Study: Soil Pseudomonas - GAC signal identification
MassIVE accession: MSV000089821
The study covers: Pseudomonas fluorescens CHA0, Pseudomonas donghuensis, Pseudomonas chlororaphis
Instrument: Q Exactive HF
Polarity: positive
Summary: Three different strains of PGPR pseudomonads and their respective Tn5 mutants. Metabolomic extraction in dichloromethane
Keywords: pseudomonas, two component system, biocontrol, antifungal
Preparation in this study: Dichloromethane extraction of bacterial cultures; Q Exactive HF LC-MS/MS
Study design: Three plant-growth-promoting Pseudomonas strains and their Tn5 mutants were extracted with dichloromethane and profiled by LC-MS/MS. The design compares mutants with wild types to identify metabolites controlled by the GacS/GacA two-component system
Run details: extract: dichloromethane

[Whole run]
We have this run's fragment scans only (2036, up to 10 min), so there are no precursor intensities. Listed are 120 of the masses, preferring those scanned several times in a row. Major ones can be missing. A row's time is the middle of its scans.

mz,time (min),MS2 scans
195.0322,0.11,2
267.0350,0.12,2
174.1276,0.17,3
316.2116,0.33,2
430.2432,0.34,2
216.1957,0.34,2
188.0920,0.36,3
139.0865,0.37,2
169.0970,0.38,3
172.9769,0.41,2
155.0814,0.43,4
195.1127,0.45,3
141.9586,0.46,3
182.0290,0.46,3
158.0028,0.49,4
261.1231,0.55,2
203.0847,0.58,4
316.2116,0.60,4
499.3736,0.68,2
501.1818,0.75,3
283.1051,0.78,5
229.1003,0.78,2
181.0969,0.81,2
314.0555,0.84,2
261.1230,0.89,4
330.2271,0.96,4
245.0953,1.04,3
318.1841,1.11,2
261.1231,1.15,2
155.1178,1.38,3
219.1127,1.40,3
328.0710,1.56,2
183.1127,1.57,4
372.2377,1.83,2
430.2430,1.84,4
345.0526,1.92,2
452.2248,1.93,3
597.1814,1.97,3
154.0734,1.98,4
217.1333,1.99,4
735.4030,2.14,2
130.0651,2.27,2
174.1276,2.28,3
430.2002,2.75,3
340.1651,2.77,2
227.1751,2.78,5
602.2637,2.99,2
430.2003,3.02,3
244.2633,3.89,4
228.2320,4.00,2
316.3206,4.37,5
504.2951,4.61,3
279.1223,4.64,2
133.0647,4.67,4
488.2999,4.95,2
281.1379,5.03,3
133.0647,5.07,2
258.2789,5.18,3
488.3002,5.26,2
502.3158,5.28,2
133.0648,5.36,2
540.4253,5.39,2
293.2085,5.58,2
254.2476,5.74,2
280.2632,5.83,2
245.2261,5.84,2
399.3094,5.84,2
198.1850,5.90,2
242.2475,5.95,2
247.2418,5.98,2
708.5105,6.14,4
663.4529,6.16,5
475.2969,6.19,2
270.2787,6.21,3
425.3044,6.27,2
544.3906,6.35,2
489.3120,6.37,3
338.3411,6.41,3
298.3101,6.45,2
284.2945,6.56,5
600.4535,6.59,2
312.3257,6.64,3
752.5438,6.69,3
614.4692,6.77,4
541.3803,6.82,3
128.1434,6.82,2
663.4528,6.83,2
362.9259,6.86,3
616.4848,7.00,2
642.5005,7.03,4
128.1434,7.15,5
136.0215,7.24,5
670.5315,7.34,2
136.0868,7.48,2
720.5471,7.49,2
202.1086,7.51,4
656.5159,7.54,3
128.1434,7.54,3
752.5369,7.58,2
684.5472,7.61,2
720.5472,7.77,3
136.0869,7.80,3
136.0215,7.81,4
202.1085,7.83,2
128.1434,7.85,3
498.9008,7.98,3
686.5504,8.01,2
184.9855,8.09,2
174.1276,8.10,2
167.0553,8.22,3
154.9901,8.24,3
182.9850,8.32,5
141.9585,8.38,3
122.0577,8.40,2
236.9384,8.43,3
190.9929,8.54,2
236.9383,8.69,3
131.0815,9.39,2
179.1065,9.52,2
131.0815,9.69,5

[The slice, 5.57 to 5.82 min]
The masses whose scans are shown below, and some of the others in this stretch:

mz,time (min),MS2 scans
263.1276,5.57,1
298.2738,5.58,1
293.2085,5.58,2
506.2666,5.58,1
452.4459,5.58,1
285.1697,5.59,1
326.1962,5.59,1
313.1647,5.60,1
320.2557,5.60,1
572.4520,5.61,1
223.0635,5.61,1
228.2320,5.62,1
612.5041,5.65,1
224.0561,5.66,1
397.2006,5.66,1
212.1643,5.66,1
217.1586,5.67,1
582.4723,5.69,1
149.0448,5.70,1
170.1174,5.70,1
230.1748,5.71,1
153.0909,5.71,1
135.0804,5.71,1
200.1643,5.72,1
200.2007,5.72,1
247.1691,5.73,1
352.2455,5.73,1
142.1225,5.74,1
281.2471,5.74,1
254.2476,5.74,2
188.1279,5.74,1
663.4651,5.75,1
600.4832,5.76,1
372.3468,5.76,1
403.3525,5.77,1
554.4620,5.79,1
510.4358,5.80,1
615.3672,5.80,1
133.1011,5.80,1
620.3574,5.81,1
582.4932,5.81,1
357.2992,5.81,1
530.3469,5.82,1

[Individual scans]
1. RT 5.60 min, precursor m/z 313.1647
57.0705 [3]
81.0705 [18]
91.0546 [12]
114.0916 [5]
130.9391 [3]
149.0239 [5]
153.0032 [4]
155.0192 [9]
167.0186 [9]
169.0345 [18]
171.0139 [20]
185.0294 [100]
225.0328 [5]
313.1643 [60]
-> Fragments with one fitting formula: 114.0916 C6H12NO+, 91.0546 C7H7+, 81.0705 C6H9+.

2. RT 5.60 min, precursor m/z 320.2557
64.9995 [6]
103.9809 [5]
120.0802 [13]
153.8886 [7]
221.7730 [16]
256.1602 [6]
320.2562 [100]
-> Composition C18H35NNaO2+; not identified further. This ion alone may not settle the call.

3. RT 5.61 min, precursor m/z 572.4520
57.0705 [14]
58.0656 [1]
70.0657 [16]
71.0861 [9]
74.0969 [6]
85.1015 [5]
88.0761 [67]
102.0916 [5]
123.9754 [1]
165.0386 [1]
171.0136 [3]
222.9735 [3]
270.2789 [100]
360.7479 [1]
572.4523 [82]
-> Best ion formula, uncertain: C32H62NO7+. This ion alone may not settle the call. (p = 0.70)

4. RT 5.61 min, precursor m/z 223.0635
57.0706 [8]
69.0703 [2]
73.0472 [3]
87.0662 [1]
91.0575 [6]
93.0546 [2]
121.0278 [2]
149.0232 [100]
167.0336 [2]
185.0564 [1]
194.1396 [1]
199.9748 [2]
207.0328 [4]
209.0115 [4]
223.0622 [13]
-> Reads as calcium adduct ion (CaC10H15O3+). (p = 0.57)

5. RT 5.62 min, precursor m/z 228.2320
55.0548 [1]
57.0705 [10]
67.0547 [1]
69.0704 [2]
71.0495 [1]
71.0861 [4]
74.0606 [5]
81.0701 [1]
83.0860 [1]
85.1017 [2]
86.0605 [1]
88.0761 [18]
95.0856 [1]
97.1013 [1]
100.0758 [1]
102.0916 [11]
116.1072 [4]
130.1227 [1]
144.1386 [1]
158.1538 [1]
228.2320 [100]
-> Assigned product ions: 102.0916 C5H12NO+, 88.0761 C4H10NO+, 74.0606 C3H8NO+, 57.0705 C4H9+. [M+H]+ of C14H29NO: Tetradecanamide, CCCCCCCCCCCCCC(N)=O, or an isomer much like it. (p = 0.93) Class: Fatty Acyls.

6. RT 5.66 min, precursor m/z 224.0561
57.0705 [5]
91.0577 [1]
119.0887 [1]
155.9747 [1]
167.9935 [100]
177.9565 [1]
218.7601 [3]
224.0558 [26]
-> Fragments: 167.9935 C7H6NS2+, 57.0705 C4H9+. C11H14NS2+; most likely C11H13NS2 as [M+H]+. No structure assigned. (p = 0.94). Class: Benzothiazoles.
Chance of each structure for C11H13NS2 [M+H]+:
Butylcaptax, CCCCSc1nc2ccccc2s1 (24%)
2-tert-butylsulfanyl-1,3-benzothiazole, CC(C)(C)Sc1nc2ccccc2s1 (7%)
2-(2-methylpropylsulfanyl)-1,3-benzothiazole, CC(C)CSc1nc2ccccc2s1 (5%)
not listed (64%)

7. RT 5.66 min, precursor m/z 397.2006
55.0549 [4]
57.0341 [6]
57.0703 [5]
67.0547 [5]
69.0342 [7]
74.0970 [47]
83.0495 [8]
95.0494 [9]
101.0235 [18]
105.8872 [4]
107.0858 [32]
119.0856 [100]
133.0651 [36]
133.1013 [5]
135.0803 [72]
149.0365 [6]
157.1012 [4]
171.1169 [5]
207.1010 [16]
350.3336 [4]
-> C24H29O5+; most likely C24H28O5 as [M+H]+. No structure assigned. (p = 0.72)

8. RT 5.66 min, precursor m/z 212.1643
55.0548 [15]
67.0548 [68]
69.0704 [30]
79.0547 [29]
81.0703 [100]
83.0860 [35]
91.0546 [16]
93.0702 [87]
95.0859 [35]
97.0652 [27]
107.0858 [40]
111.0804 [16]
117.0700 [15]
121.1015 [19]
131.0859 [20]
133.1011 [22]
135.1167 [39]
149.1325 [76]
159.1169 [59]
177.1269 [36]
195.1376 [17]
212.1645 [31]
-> Level 3: related to the [M+H-H2O]+ ion of Dodecanedioic acid, O=C(O)CCCCCCCCCCC(=O)O, with +HN -O (-0.9840 Da). That gives C12H22NO2+. Reads as O replaced by NH (such as acid to amide). The link is tentative.

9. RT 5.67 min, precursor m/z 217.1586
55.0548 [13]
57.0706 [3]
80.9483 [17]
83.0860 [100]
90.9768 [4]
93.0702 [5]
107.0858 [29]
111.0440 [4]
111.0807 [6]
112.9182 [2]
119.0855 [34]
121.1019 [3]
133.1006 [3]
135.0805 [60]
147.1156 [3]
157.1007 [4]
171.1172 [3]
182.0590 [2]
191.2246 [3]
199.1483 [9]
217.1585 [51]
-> Peaks explained: 135.0805 C9H11O+, 119.0855 C9H11+, 107.0858 C8H11+, 83.0860 C6H11+. C15H21O+; most likely C15H20O as [M+H]+. No structure assigned. (p = 0.94)

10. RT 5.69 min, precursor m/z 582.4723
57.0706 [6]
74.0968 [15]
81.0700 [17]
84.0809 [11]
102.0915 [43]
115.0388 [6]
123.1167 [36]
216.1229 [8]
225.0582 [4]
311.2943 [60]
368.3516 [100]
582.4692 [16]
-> Composition C34H64NO6+; not identified further. (p = 0.93)

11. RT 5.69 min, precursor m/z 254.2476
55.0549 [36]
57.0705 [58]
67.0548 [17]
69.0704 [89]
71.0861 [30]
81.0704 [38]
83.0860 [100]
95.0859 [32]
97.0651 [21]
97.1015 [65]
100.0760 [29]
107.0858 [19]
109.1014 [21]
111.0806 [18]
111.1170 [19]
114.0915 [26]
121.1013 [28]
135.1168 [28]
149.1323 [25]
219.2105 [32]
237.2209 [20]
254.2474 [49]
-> Assigned product ions: 83.0860 C6H11+, 69.0704 C5H9+. C16H32NO+; most likely C16H31NO as [M+H]+. No structure assigned. (p = 0.75) Class: Fatty Acyls.

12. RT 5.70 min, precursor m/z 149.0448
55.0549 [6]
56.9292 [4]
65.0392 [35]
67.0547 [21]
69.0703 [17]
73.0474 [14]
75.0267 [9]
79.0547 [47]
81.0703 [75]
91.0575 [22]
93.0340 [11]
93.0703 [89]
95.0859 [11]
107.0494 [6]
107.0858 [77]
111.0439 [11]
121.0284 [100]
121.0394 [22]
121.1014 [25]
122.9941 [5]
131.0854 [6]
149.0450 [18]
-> Fragments with one fitting formula: 121.0394 C6H5N2O+, 111.0439 C6H7O2+, 79.0547 C6H7+.

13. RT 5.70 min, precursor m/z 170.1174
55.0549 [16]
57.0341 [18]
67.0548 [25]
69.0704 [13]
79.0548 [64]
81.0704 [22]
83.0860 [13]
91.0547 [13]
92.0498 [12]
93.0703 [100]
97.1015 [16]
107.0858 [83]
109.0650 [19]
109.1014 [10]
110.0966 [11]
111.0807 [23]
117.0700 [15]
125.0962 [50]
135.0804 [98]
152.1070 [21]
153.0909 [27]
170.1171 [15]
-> Composition C9H16NO2+; not identified further. (p = 1.00)

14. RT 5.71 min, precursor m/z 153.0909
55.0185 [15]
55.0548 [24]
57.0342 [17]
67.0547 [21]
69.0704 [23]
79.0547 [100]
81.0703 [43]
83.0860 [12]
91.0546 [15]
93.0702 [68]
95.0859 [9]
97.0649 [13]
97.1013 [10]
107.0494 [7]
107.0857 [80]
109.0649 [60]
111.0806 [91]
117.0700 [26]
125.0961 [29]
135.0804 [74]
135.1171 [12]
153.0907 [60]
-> Fragment formulas: 135.0804 C9H11O+, 111.0806 C7H11O+, 109.0649 C7H9O+, 107.0857 C8H11+, 93.0702 C7H9+, 79.0547 C6H7+. Composition C9H13O2+; not identified further. (p = 1.00)

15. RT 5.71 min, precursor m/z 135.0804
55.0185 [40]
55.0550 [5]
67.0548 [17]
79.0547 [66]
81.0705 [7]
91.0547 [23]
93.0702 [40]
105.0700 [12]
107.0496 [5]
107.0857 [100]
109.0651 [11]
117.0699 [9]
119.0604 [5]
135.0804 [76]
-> Peaks explained: 107.0857 C8H11+, 79.0547 C6H7+, 55.0185 C3H3O+. Composition C9H11O+; not identified further. (p = 1.00)

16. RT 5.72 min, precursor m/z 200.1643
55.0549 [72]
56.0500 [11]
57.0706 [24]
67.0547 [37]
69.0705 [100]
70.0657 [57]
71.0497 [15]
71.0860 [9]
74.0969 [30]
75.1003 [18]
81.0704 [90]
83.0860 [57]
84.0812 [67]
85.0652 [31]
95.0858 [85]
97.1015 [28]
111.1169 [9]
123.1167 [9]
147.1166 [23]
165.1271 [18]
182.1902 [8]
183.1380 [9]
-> Composition C11H22NO2+; not identified further. (p = 0.99)

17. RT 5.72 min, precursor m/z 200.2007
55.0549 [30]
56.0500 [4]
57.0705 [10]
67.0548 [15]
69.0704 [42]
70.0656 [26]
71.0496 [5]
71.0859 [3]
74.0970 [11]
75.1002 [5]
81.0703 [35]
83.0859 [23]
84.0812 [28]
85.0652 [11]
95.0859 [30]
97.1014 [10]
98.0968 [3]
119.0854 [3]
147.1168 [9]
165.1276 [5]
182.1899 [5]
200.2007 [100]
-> Peaks explained: 95.0859 C7H11+, 81.0703 C6H9+, 69.0704 C5H9+. C12H26NO+; most likely C12H25NO as [M+H]+. No structure assigned. (p = 0.88).
Chance of each structure for C12H25NO [M+H]+:
2-aminododec-3-en-1-ol, CCCCCCCCC=CC(N)CO (16%)
1-aminododecan-2-one, CCCCCCCCCCC(=O)CN (8%)
not listed (76%)

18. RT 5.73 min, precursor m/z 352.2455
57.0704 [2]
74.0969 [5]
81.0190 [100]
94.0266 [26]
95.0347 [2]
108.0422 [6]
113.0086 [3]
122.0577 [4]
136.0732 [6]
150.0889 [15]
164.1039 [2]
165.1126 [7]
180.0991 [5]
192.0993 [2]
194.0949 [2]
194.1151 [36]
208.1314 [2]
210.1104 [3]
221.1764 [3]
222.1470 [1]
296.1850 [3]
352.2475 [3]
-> Fragment formulas: 194.1151 C9H17NNaO2+, 94.0266 C3H5NNaO+. C18H35NNaO4+; most likely C18H35NO4 as [M+Na]+. No structure assigned. (p = 0.77).
Chance of each structure for C18H35NO4 [M+Na]+:
CCCCCCCCC1OOC(CCCCCCCC(N)=O)O1 (in silico) (19%)
not listed (81%)

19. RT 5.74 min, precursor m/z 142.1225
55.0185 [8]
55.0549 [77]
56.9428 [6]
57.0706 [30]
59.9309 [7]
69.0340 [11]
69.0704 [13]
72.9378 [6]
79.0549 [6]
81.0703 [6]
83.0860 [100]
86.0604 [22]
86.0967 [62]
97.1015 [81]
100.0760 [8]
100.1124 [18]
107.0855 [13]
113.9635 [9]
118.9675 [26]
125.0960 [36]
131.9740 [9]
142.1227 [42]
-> Fragment formulas: 97.1015 C7H13+, 83.0860 C6H11+, 55.0549 C4H7+. Composition C8H16NO+; not identified further. (p = 0.99)

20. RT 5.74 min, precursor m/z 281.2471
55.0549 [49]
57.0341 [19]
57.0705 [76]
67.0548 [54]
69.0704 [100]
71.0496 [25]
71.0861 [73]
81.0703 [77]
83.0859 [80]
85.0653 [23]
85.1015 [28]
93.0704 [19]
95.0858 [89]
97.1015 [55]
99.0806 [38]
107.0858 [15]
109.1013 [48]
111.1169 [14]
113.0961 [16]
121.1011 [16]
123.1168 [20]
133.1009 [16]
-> Fragment formulas: 95.0858 C7H11+, 83.0859 C6H11+, 69.0704 C5H9+. Composition C18H33O2+; not identified further. (p = 1.00) Class: Fatty Acyls.

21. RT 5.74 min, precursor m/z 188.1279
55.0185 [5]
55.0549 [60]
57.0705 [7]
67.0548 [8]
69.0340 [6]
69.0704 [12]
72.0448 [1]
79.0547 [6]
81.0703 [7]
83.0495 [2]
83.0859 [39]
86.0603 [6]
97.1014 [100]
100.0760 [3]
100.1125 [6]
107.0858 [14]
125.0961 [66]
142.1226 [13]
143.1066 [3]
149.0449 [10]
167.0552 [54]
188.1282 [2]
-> Fragment formulas: 125.0961 C8H13O+, 97.1014 C7H13+. C9H18NO3+; most likely C9H17NO3 as [M+H]+. No structure assigned. (p = 0.92)

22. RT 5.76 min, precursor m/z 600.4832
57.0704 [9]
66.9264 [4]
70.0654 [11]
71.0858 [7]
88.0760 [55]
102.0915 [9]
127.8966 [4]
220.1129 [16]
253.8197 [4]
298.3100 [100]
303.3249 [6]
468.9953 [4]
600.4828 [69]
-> Best ion formula, uncertain: C34H66NO7+. This ion alone may not settle the call. (p = 0.87)

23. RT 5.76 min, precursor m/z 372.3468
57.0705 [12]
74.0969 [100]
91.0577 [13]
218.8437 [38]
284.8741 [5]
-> Assigned ions: 74.0969 C4H12N+, 57.0705 C4H9+. Composition C22H46NO3+; not identified further. (p = 0.96)

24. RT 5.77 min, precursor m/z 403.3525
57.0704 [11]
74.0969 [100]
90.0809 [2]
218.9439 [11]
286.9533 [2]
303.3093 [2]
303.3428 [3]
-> Tentative formulas, best first: C22H47N2O4+ 0.62. If C22H47N2O4+: assigned ions: 74.0969 C4H12N+, 57.0704 C4H9+.

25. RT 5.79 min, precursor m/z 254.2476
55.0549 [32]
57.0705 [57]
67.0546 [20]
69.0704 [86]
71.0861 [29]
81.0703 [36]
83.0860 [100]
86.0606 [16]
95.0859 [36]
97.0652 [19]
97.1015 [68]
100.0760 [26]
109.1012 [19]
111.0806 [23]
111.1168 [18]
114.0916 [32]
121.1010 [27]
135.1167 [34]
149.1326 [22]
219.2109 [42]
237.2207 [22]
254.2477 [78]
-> Assigned product ions: 97.1015 C7H13+, 83.0860 C6H11+, 69.0704 C5H9+. C16H32NO+; most likely C16H31NO as [M+H]+. No structure assigned. (p = 0.75) Class: Fatty Acyls.

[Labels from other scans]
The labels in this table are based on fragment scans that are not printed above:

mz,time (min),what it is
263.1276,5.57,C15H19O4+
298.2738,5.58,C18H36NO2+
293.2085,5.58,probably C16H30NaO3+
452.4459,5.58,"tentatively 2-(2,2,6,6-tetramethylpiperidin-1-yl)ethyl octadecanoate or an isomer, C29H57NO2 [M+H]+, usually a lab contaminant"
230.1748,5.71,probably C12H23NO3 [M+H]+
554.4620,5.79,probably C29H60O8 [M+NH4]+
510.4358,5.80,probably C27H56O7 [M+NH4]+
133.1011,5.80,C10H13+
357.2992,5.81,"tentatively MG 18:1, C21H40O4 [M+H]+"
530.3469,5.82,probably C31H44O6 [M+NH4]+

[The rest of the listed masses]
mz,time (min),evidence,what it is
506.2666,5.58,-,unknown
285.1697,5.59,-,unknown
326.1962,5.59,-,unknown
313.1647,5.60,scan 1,unknown
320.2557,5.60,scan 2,probably C18H35NNaO2+
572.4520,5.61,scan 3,tentatively C32H62NO7+
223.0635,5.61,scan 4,probably a calcium adduct ion
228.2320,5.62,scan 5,"Tetradecanamide or an isomer, C14H29NO [M+H]+, usually a lab contaminant"
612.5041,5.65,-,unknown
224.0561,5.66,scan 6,probably C11H13NS2 [M+H]+
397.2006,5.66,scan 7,probably C24H28O5 [M+H]+
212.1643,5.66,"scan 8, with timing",probably [M+H-H2O]+ of the molecule that gives 230.1748 (C12H23NO3)
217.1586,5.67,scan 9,probably C15H20O [M+H]+
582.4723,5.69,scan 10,C34H64NO6+
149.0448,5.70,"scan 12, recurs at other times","unknown (perhaps background, or a peak's tail)"
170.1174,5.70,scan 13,C9H16NO2+
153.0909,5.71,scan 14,C9H13O2+
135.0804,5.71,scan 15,C9H11O+
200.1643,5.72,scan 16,C11H22NO2+
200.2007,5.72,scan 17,probably C12H25NO [M+H]+
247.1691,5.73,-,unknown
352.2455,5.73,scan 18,probably C18H35NO4 [M+Na]+
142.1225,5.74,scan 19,C8H16NO+
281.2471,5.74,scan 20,C18H33O2+
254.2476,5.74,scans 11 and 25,probably C16H31NO [M+H]+
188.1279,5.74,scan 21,probably C9H17NO3 [M+H]+
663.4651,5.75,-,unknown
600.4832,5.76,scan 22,tentatively C34H66NO7+
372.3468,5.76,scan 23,C22H46NO3+
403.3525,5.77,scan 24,unknown
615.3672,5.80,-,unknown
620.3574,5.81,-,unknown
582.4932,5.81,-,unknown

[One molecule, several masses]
- At 5.71 min, 2 masses probably come from one molecule, C12H23NO3: 230.1748 [M+H]+ and 212.1643 [M+H-H2O]+.